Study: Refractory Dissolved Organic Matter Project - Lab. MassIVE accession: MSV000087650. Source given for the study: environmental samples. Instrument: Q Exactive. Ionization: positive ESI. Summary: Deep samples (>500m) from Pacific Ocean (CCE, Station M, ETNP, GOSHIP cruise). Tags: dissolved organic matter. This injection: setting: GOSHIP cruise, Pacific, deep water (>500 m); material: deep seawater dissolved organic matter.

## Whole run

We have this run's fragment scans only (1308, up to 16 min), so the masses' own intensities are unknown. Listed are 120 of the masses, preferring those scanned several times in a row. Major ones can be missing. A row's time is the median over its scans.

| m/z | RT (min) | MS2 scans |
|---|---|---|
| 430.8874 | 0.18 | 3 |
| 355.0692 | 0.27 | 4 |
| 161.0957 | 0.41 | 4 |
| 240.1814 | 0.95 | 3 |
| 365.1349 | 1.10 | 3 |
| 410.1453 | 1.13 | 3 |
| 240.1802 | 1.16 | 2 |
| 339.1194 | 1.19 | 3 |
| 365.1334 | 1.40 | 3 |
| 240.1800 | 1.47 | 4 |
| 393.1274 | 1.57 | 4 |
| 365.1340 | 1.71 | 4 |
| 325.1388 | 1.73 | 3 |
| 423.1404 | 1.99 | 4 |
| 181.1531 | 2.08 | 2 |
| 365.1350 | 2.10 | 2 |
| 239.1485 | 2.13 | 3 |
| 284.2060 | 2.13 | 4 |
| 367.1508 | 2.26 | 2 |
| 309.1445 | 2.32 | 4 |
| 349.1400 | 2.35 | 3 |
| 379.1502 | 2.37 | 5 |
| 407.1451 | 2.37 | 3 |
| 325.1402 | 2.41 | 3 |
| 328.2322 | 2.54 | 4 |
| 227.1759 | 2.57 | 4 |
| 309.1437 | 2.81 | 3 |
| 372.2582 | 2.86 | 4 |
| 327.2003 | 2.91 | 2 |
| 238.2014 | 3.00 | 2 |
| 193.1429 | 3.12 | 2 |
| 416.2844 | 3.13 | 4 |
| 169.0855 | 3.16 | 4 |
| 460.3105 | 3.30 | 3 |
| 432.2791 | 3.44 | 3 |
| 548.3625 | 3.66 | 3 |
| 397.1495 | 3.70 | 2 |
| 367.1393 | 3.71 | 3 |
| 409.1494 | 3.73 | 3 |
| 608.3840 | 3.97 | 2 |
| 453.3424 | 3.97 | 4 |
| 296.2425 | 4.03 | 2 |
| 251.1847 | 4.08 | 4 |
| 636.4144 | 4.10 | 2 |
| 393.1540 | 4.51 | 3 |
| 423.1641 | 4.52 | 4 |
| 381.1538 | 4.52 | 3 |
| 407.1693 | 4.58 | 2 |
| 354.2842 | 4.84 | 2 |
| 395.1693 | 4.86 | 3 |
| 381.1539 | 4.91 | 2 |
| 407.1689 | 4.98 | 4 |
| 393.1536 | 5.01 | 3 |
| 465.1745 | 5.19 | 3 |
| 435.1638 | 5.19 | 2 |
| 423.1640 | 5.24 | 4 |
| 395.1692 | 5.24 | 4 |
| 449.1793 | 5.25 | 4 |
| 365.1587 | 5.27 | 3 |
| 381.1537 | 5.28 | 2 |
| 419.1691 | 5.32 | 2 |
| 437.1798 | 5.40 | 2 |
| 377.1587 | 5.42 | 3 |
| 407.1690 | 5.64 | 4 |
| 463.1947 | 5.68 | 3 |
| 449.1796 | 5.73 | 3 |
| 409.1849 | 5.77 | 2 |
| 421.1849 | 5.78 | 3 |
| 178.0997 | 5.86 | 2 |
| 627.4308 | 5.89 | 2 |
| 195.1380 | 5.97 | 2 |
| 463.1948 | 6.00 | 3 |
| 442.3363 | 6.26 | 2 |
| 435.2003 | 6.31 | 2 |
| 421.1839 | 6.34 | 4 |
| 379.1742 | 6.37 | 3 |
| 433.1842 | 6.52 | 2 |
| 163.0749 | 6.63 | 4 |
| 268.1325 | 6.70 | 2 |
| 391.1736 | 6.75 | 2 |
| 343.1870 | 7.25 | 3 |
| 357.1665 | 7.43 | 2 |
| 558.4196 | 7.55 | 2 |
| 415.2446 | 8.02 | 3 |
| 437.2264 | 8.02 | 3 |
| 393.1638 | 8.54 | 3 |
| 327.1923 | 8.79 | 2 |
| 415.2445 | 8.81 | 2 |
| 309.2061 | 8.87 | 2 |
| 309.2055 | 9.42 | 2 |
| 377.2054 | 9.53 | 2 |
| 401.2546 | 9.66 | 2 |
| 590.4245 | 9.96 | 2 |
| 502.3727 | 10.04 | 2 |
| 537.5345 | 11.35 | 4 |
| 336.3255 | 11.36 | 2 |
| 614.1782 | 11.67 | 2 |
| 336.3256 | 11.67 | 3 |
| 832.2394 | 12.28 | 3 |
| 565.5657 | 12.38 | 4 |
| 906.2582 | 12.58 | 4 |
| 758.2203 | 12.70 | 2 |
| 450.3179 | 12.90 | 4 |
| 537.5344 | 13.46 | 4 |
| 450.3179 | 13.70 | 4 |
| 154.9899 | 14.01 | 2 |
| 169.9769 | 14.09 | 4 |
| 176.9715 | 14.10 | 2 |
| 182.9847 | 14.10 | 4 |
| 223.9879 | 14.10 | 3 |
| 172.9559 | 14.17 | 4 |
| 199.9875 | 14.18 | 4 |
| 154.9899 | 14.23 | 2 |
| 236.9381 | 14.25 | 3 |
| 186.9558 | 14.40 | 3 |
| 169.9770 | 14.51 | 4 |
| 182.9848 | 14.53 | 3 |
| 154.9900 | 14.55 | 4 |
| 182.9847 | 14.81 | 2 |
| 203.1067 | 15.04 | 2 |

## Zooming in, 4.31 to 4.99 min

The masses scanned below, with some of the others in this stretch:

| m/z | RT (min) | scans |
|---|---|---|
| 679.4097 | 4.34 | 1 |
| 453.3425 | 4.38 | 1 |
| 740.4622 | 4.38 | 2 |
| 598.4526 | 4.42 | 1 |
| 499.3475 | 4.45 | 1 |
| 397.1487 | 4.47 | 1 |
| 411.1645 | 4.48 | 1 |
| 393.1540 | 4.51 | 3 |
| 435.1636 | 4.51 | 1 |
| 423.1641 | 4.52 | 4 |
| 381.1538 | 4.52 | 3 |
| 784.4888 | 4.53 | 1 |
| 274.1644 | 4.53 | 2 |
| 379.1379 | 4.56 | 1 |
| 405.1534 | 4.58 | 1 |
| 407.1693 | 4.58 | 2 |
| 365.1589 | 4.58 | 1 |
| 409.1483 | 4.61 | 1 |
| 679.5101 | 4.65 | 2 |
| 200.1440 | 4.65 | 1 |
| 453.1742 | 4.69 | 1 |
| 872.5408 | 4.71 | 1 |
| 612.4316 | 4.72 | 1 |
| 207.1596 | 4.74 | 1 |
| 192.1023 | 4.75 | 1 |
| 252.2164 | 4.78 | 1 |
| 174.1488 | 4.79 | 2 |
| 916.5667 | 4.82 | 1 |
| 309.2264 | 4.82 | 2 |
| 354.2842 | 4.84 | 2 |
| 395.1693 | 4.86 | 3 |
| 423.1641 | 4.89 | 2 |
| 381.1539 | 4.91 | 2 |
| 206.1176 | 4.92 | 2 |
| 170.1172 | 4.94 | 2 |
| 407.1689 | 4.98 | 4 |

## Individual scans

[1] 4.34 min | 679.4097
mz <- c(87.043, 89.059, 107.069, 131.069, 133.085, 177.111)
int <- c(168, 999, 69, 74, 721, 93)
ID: [M+H]+ of C30H62O16, probably HO-PEG15-OH, OCCOCCOCCOCCOCCOCCOCCOCCOCCOCCOCCOCCOCCOCCOCCO. Class: Organooxygen compounds.
Peak formulas, by exact mass: 177.111: C8H17O4+ (piece *CCOCCOCCOCCO); 133.085: C6H13O3+ (piece *CCOCCOCCO); 131.069: C6H11O3+; 107.069: C4H11O3+ (piece *OCCOCCO); 89.059: C4H9O2+ (piece *CCOCCO); 87.043: C4H7O2+
Possible structures for C30H62O16 [M+H]+ (probability): HO-PEG15-OH, OCCOCCOCCOCCOCCOCCOCCOCCOCCOCCOCCOCCOCCOCCOCCO: 86%; none of these: 14%

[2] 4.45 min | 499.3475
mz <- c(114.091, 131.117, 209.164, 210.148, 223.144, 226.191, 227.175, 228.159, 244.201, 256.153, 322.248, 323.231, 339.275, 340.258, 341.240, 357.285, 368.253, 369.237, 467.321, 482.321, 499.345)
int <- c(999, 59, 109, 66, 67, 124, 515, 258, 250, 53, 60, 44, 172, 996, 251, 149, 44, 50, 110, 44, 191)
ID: Likely formula C25H46N4O6 ([M+H]+, ion C25H47N4O6+). Class: Fatty Acyls.
Peak formulas, by exact mass: 499.345: C25H47N4O6+ (precursor); 482.321: C25H44N3O6+ (loss of NH3); 467.321: C24H43N4O5+ (loss of CH4O); 369.237: C19H33N2O5+ (loss of C6H14N2O); 368.253: C19H34N3O4+ (loss of C6H13NO2); 357.285: C18H37N4O3+ (loss of C7H10O3); 340.258: C18H34N3O3+ (loss of C7H13NO3); 339.275: C18H35N4O2+ (loss of C7H12O4); 323.231: C18H31N2O3+ (loss of C7H16N2O3); 322.248: C18H32N3O2+ (loss of C7H15NO4); 256.153: C13H22NO4+; 244.201: C12H26N3O2+; 228.159: C12H22NO3+; 227.175: C12H23N2O2+; 226.191: C12H24N3O+; 210.148: C12H20NO2+; 209.164: C12H21N2O+; 131.117: C6H15N2O+; 114.091: C6H12NO+
Possible structures for C25H46N4O6 [M+H]+ (probability): COC(=O)CCCCC(=O)NCCCCCC(=O)NCCCCCC(=O)NCCCCCC(N)=O (in silico): 14%; none of these: 86%

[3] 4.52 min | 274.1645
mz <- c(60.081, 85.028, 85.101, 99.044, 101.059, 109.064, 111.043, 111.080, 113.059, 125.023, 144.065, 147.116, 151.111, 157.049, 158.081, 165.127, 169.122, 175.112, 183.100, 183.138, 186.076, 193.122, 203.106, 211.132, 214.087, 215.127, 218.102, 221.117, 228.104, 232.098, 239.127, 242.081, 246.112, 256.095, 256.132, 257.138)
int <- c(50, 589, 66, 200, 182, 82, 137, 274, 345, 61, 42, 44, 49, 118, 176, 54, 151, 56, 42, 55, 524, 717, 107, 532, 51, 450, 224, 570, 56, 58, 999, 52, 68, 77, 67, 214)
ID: CAR 6:1;O, C13H23NO5, [M+H]+; acylcarnitine by its class-specific fragments. The places of the oxygens and of any double bond are not determined.
Peak formulas, by exact mass: 257.138: C13H21O5+ (loss of NH3); 239.127: C13H19O4+ (loss of H2O + NH3); 221.117: C13H17O3+ (loss of 2 H2O + NH3); 218.102: C9H16NO5+ (loss of C4H8); 215.127: C11H19O4+ (loss of C2H5NO); 211.132: C12H19O3+ (loss of CH5NO2); 203.106: C13H15O2+; 193.122: C12H17O2+; 186.076: C8H12NO4+ (loss of C5H12O); 183.138: C11H19O2+ (loss of C2H5NO3); 183.100: C10H15O3+ (loss of C3H9NO2); 175.112: C12H15O+; 169.122: C10H17O2+ (loss of C3H7NO3); 165.127: C11H17O+ (loss of C2H7NO4); 158.081: C7H12NO3+ (loss of C6H12O2); 157.049: C7H9O4+ (loss of C6H15NO); 151.111: C10H15O+ (loss of C3H9NO4); 147.116: C11H15+; 144.065: C6H10NO3+ (loss of C7H14O2); 125.023: C6H5O3+; 113.059: C6H9O2+ (loss of C7H15NO3); 111.080: C7H11O+ (loss of C6H13NO4); 111.043: C6H7O2+ (loss of C7H17NO3); 109.064: C7H9O+ (loss of C6H15NO4); 101.059: C5H9O2+ (loss of C8H15NO3); 99.044: C5H7O2+ (loss of C8H17NO3); 85.101: C6H13+ (loss of C7H11NO5); 85.028: C4H5O2+ (loss of C9H19NO3); 60.081: C3H10N+

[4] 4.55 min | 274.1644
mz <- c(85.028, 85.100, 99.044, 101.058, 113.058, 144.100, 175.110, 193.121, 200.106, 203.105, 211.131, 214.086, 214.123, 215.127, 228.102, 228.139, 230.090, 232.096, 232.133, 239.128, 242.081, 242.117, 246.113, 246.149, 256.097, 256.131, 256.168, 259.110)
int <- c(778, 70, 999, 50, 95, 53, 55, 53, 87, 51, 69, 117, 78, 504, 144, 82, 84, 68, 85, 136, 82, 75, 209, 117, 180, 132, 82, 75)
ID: acylcarnitine; CAR 6:1;O; C13H23NO5; [M+H]+. Only the carbons, unsaturation and extra oxygens of the chain are known.
Peak formulas, by exact mass: 239.128: C13H19O4+ (loss of H2O + NH3); 215.127: C11H19O4+ (loss of C2H5NO); 211.131: C12H19O3+ (loss of CH5NO2); 193.121: C12H17O2+; 144.100: C7H14NO2+ (loss of C6H10O3); 113.058: C6H9O2+ (loss of C7H15NO3); 101.058: C5H9O2+ (loss of C8H15NO3); 99.044: C5H7O2+ (loss of C8H17NO3); 85.100: C6H13+ (loss of C7H11NO5); 85.028: C4H5O2+ (loss of C9H19NO3)

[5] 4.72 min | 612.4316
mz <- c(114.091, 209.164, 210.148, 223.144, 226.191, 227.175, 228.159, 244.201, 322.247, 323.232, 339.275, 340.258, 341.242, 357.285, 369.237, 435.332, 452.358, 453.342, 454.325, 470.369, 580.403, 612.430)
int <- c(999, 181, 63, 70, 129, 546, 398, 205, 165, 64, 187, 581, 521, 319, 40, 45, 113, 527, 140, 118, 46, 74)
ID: Likely formula C31H57N5O7 ([M+H]+, ion C31H58N5O7+).
Peak formulas, by exact mass: 612.430: C31H58N5O7+ (precursor); 580.403: C30H54N5O6+ (loss of CH4O); 470.369: C24H48N5O4+ (loss of C7H10O3); 454.325: C24H44N3O5+ (loss of C7H14N2O2); 453.342: C24H45N4O4+ (loss of C7H13NO3); 452.358: C24H46N5O3+ (loss of C7H12O4); 369.237: C19H33N2O5+; 357.285: C18H37N4O3+; 341.242: C18H33N2O4+; 340.258: C18H34N3O3+; 339.275: C18H35N4O2+; 323.232: C18H31N2O3+; 322.247: C18H32N3O2+; 244.201: C12H26N3O2+; 228.159: C12H22NO3+; 227.175: C12H23N2O2+; 226.191: C12H24N3O+; 223.144: C12H19N2O2+; 210.148: C12H20NO2+; 209.164: C12H21N2O+; 114.091: C6H12NO+
Possible structures for C31H57N5O7 [M+H]+ (probability): COC(=O)CCCCC(=O)NCCCCCC(=O)NCCCCCC(=O)NCCCCCC(=O)NCCCCCC(N)=O (in silico): 10%; none of these: 90%

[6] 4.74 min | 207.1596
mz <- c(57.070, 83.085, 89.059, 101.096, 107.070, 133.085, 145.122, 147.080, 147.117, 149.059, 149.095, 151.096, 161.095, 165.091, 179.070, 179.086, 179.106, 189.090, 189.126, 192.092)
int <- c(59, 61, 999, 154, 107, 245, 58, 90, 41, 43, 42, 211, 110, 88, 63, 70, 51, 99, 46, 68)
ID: [M+H]+ of C10H22O4; best candidate, uncertain: Triethylene glycol monobutyl ether, CCCCOCCOCCOCCO. Class: Organooxygen compounds.
Peak formulas, by exact mass: 151.096: C6H15O4+ (loss of C4H8); 145.122: C8H17O2+ (loss of C2H6O2); 133.085: C6H13O3+ (loss of C4H10O); 107.070: C4H11O3+ (loss of C6H12O); 101.096: C6H13O+ (loss of C4H10O3); 89.059: C4H9O2+ (loss of C6H14O2); 83.085: C6H11+; 57.070: C4H9+ (loss of C6H14O4)
Possible structures for C10H22O4 [M+H]+ (probability): Triethylene glycol monobutyl ether, CCCCOCCOCCOCCO: 64%; none of these: 36%

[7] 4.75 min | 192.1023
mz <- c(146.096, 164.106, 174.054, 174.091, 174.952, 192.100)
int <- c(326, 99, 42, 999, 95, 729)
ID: Ion formula C11H14NO2+; adduct and structure open.
Peak formulas, by exact mass: 192.100: C11H14NO2+ (precursor); 174.091: C11H12NO+ (loss of H2O); 164.106: C10H14NO+ (loss of CO); 146.096: C10H12N+ (loss of CH2O2)

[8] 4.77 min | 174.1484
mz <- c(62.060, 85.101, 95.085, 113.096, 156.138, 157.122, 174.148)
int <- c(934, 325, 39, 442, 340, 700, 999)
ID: Likely formula C9H19NO2 ([M+H]+, ion C9H20NO2+).
Peak formulas, by exact mass: 174.148: C9H20NO2+ (precursor); 157.122: C9H17O2+ (loss of NH3); 156.138: C9H18NO+ (loss of H2O); 113.096: C7H13O+ (loss of C2H7NO); 95.085: C7H11+; 85.101: C6H13+ (loss of C3H7NO2); 62.060: C2H8NO+ (loss of C7H12O)
Possible structures for C9H19NO2 [M+H]+ (probability): N-(2-hydroxyethyl)heptanamide, CCCCCCC(=O)NCCO: 18%; 2-aminoethyl heptanoate, CCCCCCC(=O)OCCN: 13%; none of these: 69%

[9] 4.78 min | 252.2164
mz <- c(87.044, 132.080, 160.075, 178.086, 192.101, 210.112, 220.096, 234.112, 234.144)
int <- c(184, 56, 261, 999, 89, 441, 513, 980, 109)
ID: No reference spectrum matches. No formula scored well.

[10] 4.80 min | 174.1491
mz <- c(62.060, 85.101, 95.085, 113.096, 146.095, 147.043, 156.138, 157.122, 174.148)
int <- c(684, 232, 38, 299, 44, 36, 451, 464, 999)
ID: Likely formula C9H19NO2 ([M+H]+, ion C9H20NO2+).
Peak formulas, by exact mass: 174.148: C9H20NO2+ (precursor); 157.122: C9H17O2+ (loss of NH3); 156.138: C9H18NO+ (loss of H2O); 113.096: C7H13O+ (loss of C2H7NO); 95.085: C7H11+; 85.101: C6H13+ (loss of C3H7NO2); 62.060: C2H8NO+ (loss of C7H12O)
Possible structures for C9H19NO2 [M+H]+ (probability): N-(2-hydroxyethyl)heptanamide, CCCCCCC(=O)NCCO: 18%; 2-aminoethyl heptanoate, CCCCCCC(=O)OCCN: 13%; none of these: 69%

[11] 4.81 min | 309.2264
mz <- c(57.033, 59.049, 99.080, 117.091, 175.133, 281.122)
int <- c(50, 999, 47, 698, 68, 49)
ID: Likely formula C15H32O6 ([M+H]+, ion C15H33O6+). Class: Organooxygen compounds.
Peak formulas, by exact mass: 175.133: C9H19O3+ (loss of C6H14O3); 117.091: C6H13O2+ (loss of C9H20O4); 99.080: C6H11O+; 59.049: C3H7O+; 57.033: C3H5O+

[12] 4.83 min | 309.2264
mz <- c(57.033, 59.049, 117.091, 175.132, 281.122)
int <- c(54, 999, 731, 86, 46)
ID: Ion formula C15H33O6+; adduct and structure open. Class: Organooxygen compounds.
Peak formulas, by exact mass: 175.132: C9H19O3+ (loss of C6H14O3); 117.091: C6H13O2+ (loss of C9H20O4); 59.049: C3H7O+; 57.033: C3H5O+

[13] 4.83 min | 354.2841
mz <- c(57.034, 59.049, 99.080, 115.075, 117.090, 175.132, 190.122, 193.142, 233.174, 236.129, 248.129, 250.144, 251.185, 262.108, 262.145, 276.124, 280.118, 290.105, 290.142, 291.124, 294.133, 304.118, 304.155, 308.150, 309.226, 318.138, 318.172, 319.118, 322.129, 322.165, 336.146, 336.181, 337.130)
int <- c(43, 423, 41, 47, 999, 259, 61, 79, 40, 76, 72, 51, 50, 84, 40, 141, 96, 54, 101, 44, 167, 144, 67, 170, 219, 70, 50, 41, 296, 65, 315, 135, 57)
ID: Tentative composition C17H40NO6+.
Peak formulas, by exact mass: 309.226: C15H33O6+ (loss of C2H7N); 251.185: C12H27O5+ (loss of C5H13NO); 193.142: C9H21O4+ (loss of C8H19NO2); 175.132: C9H19O3+; 117.090: C6H13O2+; 115.075: C6H11O2+; 99.080: C6H11O+; 59.049: C3H7O+; 57.034: C3H5O+

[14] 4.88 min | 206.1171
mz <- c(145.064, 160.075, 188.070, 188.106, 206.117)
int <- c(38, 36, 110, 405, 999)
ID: Ion formula C12H16NO2+; adduct and structure open.
Peak formulas, by exact mass: 206.117: C12H16NO2+ (precursor); 188.106: C12H14NO+ (loss of H2O); 160.075: C10H10NO+ (loss of C2H6O); 145.064: C10H9O+ (loss of C2H7NO)

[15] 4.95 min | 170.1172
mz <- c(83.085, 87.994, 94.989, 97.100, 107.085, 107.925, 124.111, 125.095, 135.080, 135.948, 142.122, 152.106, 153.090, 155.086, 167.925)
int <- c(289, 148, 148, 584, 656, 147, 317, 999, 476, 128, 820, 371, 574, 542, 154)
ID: Ion formula C9H16NO2+; adduct and structure open.
Peak formulas, by exact mass: 153.090: C9H13O2+ (loss of NH3); 152.106: C9H14NO+ (loss of H2O); 142.122: C8H16NO+ (loss of CO); 135.080: C9H11O+ (loss of H2O + NH3); 125.095: C8H13O+ (loss of CH3NO); 124.111: C8H14N+ (loss of CH2O2); 107.085: C8H11+ (loss of CH5NO2); 97.100: C7H13+ (loss of C2H3NO2); 83.085: C6H11+ (loss of C3H5NO2)
Possible structures for C9H17NO3 [M+H-H2O]+ (probability): 9-amino-9-oxononanoic acid, NC(=O)CCCCCCCC(=O)O: 10%; none of these: 90%

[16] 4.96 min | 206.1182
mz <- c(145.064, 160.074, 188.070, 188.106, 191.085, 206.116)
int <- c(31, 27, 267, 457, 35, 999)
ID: Ion formula C12H16NO2+; adduct and structure open.
Peak formulas, by exact mass: 206.116: C12H16NO2+ (precursor); 188.106: C12H14NO+ (loss of H2O); 160.074: C10H10NO+ (loss of C2H6O); 145.064: C10H9O+ (loss of C2H7NO)

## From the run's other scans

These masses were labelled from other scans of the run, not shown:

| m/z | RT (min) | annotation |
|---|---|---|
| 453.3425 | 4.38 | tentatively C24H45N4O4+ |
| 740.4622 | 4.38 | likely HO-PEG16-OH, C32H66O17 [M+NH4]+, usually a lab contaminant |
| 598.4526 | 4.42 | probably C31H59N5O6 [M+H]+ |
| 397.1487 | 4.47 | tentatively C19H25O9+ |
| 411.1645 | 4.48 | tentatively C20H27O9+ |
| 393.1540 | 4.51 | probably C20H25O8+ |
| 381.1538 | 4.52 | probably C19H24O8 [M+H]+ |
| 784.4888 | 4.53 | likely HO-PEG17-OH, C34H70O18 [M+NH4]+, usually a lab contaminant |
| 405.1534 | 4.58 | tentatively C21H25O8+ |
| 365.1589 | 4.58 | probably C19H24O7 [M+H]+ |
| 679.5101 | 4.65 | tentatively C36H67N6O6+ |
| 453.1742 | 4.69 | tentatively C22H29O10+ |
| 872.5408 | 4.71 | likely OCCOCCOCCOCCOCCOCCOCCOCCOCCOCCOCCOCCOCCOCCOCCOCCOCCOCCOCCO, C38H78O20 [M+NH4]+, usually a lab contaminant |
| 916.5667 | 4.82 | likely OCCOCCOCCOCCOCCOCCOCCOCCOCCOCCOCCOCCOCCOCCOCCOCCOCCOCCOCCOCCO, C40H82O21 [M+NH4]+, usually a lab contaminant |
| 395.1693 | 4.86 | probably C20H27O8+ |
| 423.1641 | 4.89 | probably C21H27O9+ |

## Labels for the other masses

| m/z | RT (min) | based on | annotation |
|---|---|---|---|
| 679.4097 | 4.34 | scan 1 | likely HO-PEG15-OH, C30H62O16 [M+H]+, usually a lab contaminant |
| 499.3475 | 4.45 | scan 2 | probably C25H46N4O6 [M+H]+ |
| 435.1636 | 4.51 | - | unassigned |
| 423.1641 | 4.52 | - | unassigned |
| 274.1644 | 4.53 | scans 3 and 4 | CAR 6:1;O, C13H23NO5 [M+H]+ |
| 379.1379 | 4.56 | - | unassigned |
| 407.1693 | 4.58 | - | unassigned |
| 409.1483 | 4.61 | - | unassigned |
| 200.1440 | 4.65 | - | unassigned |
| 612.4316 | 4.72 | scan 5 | probably C31H57N5O7 [M+H]+ |
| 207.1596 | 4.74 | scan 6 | tentatively Triethylene glycol monobutyl ether, C10H22O4 [M+H]+, usually a lab contaminant |
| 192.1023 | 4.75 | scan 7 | C11H14NO2+ |
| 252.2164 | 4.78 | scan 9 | unassigned |
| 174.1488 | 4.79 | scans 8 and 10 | probably C9H19NO2 [M+H]+ |
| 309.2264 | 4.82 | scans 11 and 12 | probably C15H32O6 [M+H]+ |
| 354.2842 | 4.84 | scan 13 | tentatively C17H40NO6+ |
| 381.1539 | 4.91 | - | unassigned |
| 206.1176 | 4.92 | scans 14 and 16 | C12H16NO2+ |
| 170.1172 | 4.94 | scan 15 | C9H16NO2+ |
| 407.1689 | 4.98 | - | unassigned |